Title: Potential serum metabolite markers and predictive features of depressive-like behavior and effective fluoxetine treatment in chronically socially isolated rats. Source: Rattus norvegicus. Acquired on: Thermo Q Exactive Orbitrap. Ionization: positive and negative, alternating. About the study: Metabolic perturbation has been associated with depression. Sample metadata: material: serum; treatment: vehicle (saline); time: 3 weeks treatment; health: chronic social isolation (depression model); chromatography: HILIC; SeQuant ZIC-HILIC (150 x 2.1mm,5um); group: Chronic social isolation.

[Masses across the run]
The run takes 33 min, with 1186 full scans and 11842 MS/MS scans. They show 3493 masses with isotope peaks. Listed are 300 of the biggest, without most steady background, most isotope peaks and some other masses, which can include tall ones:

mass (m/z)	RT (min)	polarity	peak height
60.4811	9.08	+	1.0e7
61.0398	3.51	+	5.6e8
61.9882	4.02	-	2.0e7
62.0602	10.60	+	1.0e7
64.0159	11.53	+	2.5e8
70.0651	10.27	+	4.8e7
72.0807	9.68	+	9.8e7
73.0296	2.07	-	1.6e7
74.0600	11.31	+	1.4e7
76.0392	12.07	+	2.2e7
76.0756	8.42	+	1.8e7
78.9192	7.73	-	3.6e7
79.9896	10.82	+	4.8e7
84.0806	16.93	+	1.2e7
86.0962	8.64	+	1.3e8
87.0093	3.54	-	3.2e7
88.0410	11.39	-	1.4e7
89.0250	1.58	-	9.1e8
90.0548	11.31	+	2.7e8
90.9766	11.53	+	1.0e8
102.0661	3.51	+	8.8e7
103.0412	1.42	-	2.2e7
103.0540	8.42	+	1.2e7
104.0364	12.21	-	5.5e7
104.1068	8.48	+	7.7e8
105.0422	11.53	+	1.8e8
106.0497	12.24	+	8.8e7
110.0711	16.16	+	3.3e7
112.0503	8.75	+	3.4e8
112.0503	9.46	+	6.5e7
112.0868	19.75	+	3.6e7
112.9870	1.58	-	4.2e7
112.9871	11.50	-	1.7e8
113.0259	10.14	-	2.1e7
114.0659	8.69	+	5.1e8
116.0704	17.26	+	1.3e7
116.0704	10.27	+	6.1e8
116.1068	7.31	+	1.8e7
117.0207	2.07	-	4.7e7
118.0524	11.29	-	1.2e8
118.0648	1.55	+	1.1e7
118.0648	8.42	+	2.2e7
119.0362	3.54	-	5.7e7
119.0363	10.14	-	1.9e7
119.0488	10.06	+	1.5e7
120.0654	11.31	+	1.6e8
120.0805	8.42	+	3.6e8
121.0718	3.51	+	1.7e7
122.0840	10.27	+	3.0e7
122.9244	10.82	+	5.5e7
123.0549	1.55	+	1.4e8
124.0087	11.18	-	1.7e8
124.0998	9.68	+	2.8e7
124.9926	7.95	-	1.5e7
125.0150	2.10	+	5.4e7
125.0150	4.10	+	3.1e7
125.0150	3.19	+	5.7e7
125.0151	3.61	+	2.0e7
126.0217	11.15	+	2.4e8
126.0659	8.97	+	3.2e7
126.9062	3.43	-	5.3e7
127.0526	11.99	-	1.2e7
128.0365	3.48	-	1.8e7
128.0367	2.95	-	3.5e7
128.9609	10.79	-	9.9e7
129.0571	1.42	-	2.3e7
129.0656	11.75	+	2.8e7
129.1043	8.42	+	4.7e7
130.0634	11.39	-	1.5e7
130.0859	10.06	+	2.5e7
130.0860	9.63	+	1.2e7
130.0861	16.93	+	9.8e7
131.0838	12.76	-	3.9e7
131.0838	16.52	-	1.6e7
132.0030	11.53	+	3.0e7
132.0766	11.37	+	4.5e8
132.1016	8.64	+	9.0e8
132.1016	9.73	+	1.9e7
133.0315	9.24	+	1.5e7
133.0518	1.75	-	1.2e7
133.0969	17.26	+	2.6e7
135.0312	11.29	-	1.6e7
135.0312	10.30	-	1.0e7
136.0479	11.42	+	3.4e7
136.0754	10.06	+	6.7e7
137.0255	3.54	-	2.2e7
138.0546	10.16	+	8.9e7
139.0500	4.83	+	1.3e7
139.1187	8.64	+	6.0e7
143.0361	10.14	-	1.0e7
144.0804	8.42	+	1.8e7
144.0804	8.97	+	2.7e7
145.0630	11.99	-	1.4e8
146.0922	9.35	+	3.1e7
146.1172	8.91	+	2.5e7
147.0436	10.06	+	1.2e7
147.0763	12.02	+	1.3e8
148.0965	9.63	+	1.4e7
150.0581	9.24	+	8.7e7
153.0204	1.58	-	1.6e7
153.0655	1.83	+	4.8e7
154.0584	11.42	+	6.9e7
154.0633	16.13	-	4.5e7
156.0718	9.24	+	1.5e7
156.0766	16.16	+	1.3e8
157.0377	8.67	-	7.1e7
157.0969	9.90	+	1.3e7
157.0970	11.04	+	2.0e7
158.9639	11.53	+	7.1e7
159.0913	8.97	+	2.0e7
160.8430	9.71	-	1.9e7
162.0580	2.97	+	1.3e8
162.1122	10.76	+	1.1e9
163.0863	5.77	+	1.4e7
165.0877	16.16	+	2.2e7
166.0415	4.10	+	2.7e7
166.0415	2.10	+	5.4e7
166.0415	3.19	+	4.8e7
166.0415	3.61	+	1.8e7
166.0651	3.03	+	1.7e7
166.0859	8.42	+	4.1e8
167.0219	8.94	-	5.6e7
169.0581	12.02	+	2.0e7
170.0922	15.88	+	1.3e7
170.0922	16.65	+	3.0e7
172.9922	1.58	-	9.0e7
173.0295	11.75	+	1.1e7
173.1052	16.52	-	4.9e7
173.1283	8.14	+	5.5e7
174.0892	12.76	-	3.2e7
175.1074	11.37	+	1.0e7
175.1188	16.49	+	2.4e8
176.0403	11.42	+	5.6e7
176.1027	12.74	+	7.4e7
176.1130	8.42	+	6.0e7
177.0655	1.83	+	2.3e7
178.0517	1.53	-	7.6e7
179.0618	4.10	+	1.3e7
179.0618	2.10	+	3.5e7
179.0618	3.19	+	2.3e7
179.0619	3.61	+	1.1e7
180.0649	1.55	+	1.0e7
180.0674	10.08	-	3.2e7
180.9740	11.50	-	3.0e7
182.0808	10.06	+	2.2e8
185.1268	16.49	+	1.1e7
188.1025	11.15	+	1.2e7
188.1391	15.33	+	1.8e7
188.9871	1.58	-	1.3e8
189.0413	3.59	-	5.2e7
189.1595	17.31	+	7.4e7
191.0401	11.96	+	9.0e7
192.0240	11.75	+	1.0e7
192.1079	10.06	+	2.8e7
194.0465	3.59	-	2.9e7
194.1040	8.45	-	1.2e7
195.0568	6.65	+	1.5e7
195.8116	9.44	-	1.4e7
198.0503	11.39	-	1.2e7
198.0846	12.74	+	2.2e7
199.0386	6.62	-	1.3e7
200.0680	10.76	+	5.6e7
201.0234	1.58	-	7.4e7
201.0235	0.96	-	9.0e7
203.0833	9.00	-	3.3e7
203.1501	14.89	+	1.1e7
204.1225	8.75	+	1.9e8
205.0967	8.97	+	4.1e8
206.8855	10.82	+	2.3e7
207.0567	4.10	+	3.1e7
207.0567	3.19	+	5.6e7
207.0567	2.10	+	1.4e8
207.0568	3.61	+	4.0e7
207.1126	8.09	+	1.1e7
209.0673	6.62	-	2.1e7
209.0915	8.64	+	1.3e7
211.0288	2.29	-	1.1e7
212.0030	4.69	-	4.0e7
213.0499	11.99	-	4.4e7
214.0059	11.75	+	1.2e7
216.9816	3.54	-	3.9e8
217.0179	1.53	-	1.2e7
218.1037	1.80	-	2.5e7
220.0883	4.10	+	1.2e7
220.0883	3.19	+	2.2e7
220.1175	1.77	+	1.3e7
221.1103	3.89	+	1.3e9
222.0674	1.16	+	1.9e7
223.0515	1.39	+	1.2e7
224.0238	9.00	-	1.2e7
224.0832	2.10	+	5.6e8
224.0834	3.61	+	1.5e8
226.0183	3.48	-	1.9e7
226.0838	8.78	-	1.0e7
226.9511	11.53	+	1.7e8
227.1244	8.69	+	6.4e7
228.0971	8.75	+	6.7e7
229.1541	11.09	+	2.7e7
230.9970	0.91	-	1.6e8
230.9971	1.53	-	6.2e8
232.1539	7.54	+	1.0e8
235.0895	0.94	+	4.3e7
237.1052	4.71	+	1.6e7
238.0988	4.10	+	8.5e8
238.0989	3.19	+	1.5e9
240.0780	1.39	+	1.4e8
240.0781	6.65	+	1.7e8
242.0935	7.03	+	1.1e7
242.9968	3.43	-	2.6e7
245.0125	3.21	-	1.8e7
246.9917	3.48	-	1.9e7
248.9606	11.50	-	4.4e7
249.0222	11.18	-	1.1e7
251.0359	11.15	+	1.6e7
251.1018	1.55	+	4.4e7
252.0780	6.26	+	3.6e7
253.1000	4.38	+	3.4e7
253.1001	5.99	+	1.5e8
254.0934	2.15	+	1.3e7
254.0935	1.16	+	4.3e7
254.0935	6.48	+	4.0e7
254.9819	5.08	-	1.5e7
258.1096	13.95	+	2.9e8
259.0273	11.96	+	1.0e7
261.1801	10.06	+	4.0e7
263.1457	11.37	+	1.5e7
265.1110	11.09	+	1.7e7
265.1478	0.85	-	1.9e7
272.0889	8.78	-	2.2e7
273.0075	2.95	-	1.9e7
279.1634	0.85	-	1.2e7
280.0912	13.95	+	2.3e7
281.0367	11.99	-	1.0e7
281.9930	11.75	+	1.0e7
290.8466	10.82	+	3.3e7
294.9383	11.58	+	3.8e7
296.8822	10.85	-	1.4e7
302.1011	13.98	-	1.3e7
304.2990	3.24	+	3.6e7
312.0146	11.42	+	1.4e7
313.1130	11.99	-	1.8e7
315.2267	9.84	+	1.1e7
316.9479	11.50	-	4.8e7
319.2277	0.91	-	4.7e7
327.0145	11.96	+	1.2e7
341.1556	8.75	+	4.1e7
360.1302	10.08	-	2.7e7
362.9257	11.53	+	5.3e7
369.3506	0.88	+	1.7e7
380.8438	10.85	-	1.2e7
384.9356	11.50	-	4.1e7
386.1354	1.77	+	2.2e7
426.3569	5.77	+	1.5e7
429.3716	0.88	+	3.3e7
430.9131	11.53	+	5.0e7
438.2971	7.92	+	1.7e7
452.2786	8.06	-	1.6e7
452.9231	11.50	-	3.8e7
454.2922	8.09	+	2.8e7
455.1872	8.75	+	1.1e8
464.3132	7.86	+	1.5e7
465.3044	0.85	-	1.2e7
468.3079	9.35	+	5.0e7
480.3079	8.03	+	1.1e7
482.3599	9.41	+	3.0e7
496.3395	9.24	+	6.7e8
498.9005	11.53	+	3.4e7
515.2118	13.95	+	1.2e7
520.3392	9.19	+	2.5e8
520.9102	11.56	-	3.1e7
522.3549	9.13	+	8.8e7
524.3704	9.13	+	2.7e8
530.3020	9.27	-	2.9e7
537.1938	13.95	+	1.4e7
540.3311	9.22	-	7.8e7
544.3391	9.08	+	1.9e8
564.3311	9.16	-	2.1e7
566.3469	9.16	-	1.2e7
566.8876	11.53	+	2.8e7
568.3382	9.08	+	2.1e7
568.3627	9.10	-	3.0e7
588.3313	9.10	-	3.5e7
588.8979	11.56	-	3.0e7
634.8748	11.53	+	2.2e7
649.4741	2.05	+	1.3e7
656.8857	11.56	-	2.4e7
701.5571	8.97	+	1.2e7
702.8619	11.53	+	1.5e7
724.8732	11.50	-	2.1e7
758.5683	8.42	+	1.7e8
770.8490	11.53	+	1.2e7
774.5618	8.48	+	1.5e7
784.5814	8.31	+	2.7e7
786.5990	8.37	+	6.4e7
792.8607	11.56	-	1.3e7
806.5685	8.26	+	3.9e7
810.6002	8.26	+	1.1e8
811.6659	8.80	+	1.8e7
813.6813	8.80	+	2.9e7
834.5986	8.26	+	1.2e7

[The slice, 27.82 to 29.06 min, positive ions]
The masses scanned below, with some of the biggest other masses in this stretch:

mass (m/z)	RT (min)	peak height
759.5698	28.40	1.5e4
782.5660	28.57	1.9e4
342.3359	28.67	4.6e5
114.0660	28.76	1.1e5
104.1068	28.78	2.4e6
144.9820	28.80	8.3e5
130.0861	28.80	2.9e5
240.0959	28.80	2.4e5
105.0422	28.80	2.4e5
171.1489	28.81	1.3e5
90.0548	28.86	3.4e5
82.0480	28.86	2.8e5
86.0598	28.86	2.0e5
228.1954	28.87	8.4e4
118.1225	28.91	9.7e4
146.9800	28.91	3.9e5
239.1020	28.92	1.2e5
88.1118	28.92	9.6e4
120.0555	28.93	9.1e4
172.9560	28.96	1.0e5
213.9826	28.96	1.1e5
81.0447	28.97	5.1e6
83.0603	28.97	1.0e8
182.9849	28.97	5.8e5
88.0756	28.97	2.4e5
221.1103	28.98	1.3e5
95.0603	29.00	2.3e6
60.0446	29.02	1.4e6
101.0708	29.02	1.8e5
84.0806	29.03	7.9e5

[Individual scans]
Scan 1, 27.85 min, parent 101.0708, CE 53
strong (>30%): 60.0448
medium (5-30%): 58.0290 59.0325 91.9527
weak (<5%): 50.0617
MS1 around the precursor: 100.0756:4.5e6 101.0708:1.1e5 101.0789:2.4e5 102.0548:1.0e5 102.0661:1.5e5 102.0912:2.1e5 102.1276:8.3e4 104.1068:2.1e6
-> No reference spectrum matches. Formula candidates: C4H9N2O+ 0.39. The spectrum may be mixed.

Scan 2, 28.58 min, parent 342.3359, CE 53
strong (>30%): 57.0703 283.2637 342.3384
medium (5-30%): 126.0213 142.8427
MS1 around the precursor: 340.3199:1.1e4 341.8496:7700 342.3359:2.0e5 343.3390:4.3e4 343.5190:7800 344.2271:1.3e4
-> Ion formula C21H44NO2+; adduct and structure open. (p = 0.97).
Annotated peaks:
  m/z 57.0703 C4H9+
  m/z 283.2637 C18H35O2+ loss of C3H9N
  m/z 342.3384 C21H44NO2+ (precursor)
Chance of each structure for C21H44NO2 [M]+:
  13% hexadecanoylcholine, CCCCCCCCCCCCCCCC(=O)OCC[N+](C)(C)C
  87% none of these

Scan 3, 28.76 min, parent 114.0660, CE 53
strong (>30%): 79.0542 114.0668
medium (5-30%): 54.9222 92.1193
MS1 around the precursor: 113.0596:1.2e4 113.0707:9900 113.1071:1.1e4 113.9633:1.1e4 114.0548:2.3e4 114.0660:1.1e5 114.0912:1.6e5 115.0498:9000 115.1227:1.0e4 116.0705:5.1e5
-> Best ion formula, uncertain: C4H8N3O+. A better scan would help confirm this. The spectrum may be mixed.

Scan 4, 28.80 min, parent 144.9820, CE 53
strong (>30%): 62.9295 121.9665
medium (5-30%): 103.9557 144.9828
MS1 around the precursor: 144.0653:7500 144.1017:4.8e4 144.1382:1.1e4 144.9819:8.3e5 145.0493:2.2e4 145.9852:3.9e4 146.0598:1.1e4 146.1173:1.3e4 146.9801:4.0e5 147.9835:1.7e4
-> Reads as inorganic or metal-containing ion. (p = 0.80)

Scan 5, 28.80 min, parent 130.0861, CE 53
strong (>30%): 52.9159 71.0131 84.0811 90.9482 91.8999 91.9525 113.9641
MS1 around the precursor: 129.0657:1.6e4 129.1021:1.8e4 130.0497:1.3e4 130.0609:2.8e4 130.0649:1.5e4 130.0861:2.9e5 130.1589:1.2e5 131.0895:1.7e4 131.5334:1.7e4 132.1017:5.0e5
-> Ion C6H12NO2+, likely [M+H]+ of C6H11NO2; structure open. Much of the strong signal is not assigned to this ion.

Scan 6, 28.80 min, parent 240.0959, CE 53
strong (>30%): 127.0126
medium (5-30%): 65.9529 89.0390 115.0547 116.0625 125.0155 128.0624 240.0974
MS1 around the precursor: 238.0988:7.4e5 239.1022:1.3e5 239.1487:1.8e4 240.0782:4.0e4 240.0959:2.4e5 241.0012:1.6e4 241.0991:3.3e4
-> Ion formula C13H17ClNO+; adduct and structure open. What was isolated is the M+2 isotope of that ion.

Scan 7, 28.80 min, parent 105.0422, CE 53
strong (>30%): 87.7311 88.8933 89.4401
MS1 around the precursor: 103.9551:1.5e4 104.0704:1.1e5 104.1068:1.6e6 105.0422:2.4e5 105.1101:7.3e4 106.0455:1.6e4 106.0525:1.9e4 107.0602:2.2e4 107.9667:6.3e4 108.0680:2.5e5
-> Ion formula C4H6N2Na+; adduct and structure open. Another ion of the same compound would help confirm this.

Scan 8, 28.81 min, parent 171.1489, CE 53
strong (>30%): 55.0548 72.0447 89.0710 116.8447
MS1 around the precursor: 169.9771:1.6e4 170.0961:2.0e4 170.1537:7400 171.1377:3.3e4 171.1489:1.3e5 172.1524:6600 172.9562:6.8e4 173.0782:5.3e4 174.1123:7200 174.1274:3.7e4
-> Ion C9H19N2O+, likely [M+H]+ of C9H18N2O; structure open. (p = 0.89). Class: Organic carbonic acids and derivatives.
Annotated peaks:
  m/z 55.0548 C4H7+ loss of C5H12N2O
  m/z 72.0447 C3H6NO+ loss of C6H13N
  m/z 89.0710 C3H9N2O+ loss of C6H10

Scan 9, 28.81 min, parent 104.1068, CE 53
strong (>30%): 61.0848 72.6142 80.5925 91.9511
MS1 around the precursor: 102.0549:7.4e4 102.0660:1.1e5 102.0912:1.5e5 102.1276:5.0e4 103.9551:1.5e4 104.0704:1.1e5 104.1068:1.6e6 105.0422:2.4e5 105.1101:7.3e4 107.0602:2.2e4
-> Best ion formula, uncertain: C5H14NO+. A better scan would help confirm this. Much of the strong signal is not assigned to this ion.

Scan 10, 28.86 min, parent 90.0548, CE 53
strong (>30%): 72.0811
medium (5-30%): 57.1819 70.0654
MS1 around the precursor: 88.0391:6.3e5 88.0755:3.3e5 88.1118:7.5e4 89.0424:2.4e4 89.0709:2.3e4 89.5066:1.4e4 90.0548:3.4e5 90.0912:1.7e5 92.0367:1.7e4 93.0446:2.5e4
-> Ion formula C3H8NO2+; adduct and structure open. Much of the strong signal is not assigned to this ion.

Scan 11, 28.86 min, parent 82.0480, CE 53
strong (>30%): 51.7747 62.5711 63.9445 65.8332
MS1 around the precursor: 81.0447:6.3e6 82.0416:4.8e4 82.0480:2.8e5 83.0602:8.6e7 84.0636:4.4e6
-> Best ion formula, uncertain: C4H5N2+. What was isolated is the M+1 isotope of that ion.

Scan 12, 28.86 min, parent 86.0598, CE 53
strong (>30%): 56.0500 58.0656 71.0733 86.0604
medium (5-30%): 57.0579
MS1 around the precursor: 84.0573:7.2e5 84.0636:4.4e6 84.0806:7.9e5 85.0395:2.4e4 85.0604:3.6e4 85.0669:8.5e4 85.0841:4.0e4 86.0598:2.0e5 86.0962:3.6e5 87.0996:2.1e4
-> Ion C4H8NO+, likely [M+H]+ of C4H7NO; structure open. The spectrum may be mixed.

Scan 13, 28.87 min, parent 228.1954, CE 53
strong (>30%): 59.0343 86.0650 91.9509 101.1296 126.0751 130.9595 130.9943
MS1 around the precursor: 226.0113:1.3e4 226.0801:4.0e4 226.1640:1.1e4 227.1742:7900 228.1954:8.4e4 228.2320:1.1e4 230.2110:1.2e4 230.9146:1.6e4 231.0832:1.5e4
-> Best ion formula, uncertain: C13H26NO2+. Much of the strong signal is not assigned to this ion.

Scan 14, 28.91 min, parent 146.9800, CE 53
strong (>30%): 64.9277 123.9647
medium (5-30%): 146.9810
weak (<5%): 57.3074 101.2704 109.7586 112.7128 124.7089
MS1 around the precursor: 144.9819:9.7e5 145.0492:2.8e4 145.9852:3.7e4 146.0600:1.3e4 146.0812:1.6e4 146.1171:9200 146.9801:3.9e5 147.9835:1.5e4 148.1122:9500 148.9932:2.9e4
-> Reads as inorganic or metal-containing ion. (p = 0.80)

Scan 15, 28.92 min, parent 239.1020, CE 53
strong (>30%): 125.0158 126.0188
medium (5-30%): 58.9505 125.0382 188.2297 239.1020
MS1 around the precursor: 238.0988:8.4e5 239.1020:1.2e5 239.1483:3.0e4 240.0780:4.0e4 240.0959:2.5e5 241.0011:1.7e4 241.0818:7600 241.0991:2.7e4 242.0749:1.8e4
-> Ion formula C13H17ClNO+; adduct and structure open. What was isolated is the M+1 isotope of that ion.

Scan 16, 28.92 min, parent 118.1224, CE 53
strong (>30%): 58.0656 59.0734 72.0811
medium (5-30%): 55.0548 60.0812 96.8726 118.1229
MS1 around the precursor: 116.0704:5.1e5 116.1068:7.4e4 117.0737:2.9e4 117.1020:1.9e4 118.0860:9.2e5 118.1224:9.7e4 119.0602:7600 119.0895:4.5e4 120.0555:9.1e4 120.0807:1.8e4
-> Ion formula C6H16NO+; adduct and structure open. (p = 1.00). Class: Organonitrogen compounds.
Annotated peaks:
  m/z 55.0548 C4H7+
  m/z 58.0656 C3H8N+ loss of C3H8O
  m/z 60.0812 C3H10N+ loss of C3H6O
  m/z 72.0811 C4H10N+ loss of C2H6O
  m/z 118.1229 C6H16NO+ (precursor)
Chance of each structure for C6H16NO [M]+:
  10% 2-methylcholine, CC(O)C[N+](C)(C)C
  90% none of these

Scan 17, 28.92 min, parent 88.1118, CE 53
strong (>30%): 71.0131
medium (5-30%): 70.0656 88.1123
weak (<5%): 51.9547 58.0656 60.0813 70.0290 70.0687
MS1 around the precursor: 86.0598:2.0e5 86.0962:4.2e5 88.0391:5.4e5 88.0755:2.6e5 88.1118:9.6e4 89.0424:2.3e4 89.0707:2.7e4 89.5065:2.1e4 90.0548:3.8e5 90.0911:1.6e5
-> Best ion formula, uncertain: C5H14N+. Much of the strong signal is not assigned to this ion. The spectrum may be mixed.

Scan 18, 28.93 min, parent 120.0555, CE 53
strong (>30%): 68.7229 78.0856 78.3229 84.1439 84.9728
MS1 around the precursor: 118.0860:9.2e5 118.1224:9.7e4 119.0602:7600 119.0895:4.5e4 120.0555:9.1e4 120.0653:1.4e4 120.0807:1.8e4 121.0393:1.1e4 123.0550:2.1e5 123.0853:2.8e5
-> Best ion formula, uncertain: C6H6N3+. A better scan would help confirm this. Much of the strong signal is not assigned to this ion.

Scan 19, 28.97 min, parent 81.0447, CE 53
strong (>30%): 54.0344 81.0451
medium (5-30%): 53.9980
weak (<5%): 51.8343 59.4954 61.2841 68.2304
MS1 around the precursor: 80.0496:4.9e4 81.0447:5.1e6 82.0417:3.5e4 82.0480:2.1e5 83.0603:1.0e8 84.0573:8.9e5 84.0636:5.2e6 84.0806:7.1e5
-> Ion C4H5N2+, likely [M+H]+ of C4H4N2; structure open. (p = 0.88).
Annotated peaks:
  m/z 54.0344 C3H4N+ loss of HCN
  m/z 81.0451 C4H5N2+ (precursor)
Chance of each structure for C4H4N2 [M+H]+:
  29% Pyrimidine, c1cncnc1
  7% Pyridazine, c1ccnnc1
  7% Pyrazine, c1cnccn1
  57% none of these

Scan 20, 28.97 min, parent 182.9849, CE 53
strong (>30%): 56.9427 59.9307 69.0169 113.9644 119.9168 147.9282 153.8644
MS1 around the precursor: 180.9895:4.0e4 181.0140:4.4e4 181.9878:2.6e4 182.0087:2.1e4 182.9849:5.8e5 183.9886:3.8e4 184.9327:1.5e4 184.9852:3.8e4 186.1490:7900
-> Reads as inorganic or metal-containing ion. (p = 0.65)

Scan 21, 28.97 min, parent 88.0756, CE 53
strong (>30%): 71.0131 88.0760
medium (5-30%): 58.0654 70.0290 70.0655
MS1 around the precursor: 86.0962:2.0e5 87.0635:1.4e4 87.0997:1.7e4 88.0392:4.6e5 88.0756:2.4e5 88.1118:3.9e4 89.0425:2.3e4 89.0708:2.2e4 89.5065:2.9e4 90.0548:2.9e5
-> Ion C4H10NO+, likely [M+H]+ of C4H9NO; structure open. Much of the strong signal is not assigned to this ion. The spectrum may be mixed.

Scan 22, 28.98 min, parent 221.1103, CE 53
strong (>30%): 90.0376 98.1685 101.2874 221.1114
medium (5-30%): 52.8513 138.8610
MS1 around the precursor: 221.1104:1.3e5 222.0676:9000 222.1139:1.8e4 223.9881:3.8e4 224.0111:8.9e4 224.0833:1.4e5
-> Ion formula C12H17N2S+; adduct and structure open. A better scan would help confirm this.

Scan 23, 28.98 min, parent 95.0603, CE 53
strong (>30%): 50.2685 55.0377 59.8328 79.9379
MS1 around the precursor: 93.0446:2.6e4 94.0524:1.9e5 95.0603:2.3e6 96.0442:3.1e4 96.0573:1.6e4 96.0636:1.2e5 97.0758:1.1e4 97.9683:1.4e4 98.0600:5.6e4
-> Ion formula C5H7N2+; adduct and structure open. A better scan would help confirm this. Much of the strong signal is not assigned to this ion.

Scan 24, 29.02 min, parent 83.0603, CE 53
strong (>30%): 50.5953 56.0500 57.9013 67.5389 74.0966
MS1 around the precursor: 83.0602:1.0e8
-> Ion C4H7N2+, likely [M+H]+ of C4H6N2; structure open. Much of the strong signal is not assigned to this ion.

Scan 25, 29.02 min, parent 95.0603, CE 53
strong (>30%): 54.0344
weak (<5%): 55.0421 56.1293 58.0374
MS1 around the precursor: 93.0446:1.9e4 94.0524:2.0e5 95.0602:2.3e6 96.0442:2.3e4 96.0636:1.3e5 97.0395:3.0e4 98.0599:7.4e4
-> Ion formula C5H7N2+; adduct and structure open. (p = 0.96).
Annotated peaks:
  m/z 54.0344 C3H4N+ loss of C2H3N

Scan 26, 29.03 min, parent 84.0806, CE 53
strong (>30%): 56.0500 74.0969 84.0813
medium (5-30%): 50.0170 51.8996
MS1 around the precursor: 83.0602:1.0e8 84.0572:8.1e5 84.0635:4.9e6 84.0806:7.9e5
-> Ion C5H10N+, likely [M+H]+ of C5H9N; structure open. (p = 0.77) The spectrum may be mixed.
Annotated peaks:
  m/z 56.0500 C3H6N+ loss of C2H4
  m/z 84.0813 C5H10N+ (precursor)
Chance of each structure for C5H9N [M+H]+:
  33% Pentanenitrile, CCCCC#N
  12% 1,2,3,6-Tetrahydropyridine, C1=CCNCC1
  7% 2-Methylbutyronitrile, CCC(C)C#N
  48% none of these

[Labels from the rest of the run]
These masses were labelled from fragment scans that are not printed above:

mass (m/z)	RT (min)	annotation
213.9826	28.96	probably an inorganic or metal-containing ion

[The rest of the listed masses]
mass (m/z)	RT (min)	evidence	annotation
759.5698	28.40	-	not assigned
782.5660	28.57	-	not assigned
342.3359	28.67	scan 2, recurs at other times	C21H44NO2+ (perhaps background, or a peak's tail)
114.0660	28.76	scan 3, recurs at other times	tentatively C4H8N3O+ (the spectrum may be mixed) (perhaps background, or a peak's tail)
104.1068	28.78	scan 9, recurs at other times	tentatively C5H14NO+ (the spectrum may be mixed) (perhaps background, or a peak's tail)
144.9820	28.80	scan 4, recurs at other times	probably an inorganic or metal-containing ion (perhaps background, or a peak's tail)
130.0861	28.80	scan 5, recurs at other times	probably C6H11NO2 [M+H]+ (the spectrum may be mixed) (perhaps background, or a peak's tail)
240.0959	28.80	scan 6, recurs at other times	perhaps an isotope peak of C13H17ClNO+ (perhaps background, or a peak's tail)
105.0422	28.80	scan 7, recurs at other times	probably C4H6N2Na+ (perhaps background, or a peak's tail)
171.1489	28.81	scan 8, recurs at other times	probably C9H18N2O [M+H]+ (perhaps background, or a peak's tail)
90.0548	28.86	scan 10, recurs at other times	probably C3H8NO2+ (the spectrum may be mixed) (perhaps background, or a peak's tail)
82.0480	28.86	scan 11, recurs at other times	perhaps an isotope peak of C4H5N2+ (perhaps background, or a peak's tail)
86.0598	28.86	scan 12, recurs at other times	probably C4H7NO [M+H]+ (the spectrum may be mixed) (perhaps background, or a peak's tail)
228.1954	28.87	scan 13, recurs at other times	tentatively C13H26NO2+ (the spectrum may be mixed) (perhaps background, or a peak's tail)
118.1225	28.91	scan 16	C6H16NO+
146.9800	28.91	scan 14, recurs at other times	probably an inorganic or metal-containing ion (perhaps background, or a peak's tail)
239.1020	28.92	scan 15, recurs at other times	perhaps an isotope peak of C13H17ClNO+ (perhaps background, or a peak's tail)
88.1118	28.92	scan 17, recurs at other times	tentatively C5H14N+ (the spectrum may be mixed) (perhaps background, or a peak's tail)
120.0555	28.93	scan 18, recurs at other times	tentatively C6H6N3+ (the spectrum may be mixed) (perhaps background, or a peak's tail)
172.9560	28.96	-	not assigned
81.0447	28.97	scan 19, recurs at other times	probably C4H4N2 [M+H]+ (perhaps background, or a peak's tail)
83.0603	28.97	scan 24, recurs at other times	probably C4H6N2 [M+H]+ (the spectrum may be mixed) (perhaps background, or a peak's tail)
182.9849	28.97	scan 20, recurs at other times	probably an inorganic or metal-containing ion (perhaps background, or a peak's tail)
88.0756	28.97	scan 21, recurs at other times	probably C4H9NO [M+H]+ (the spectrum may be mixed) (perhaps background, or a peak's tail)
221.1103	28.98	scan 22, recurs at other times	probably C12H17N2S+ (perhaps background, or a peak's tail)
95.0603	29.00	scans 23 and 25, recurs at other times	probably C5H7N2+ (the spectrum may be mixed) (perhaps background, or a peak's tail)
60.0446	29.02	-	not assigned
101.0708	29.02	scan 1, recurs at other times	not assigned (perhaps background, or a peak's tail)
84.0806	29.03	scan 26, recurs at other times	probably C5H9N [M+H]+ (the spectrum may be mixed) (perhaps background, or a peak's tail)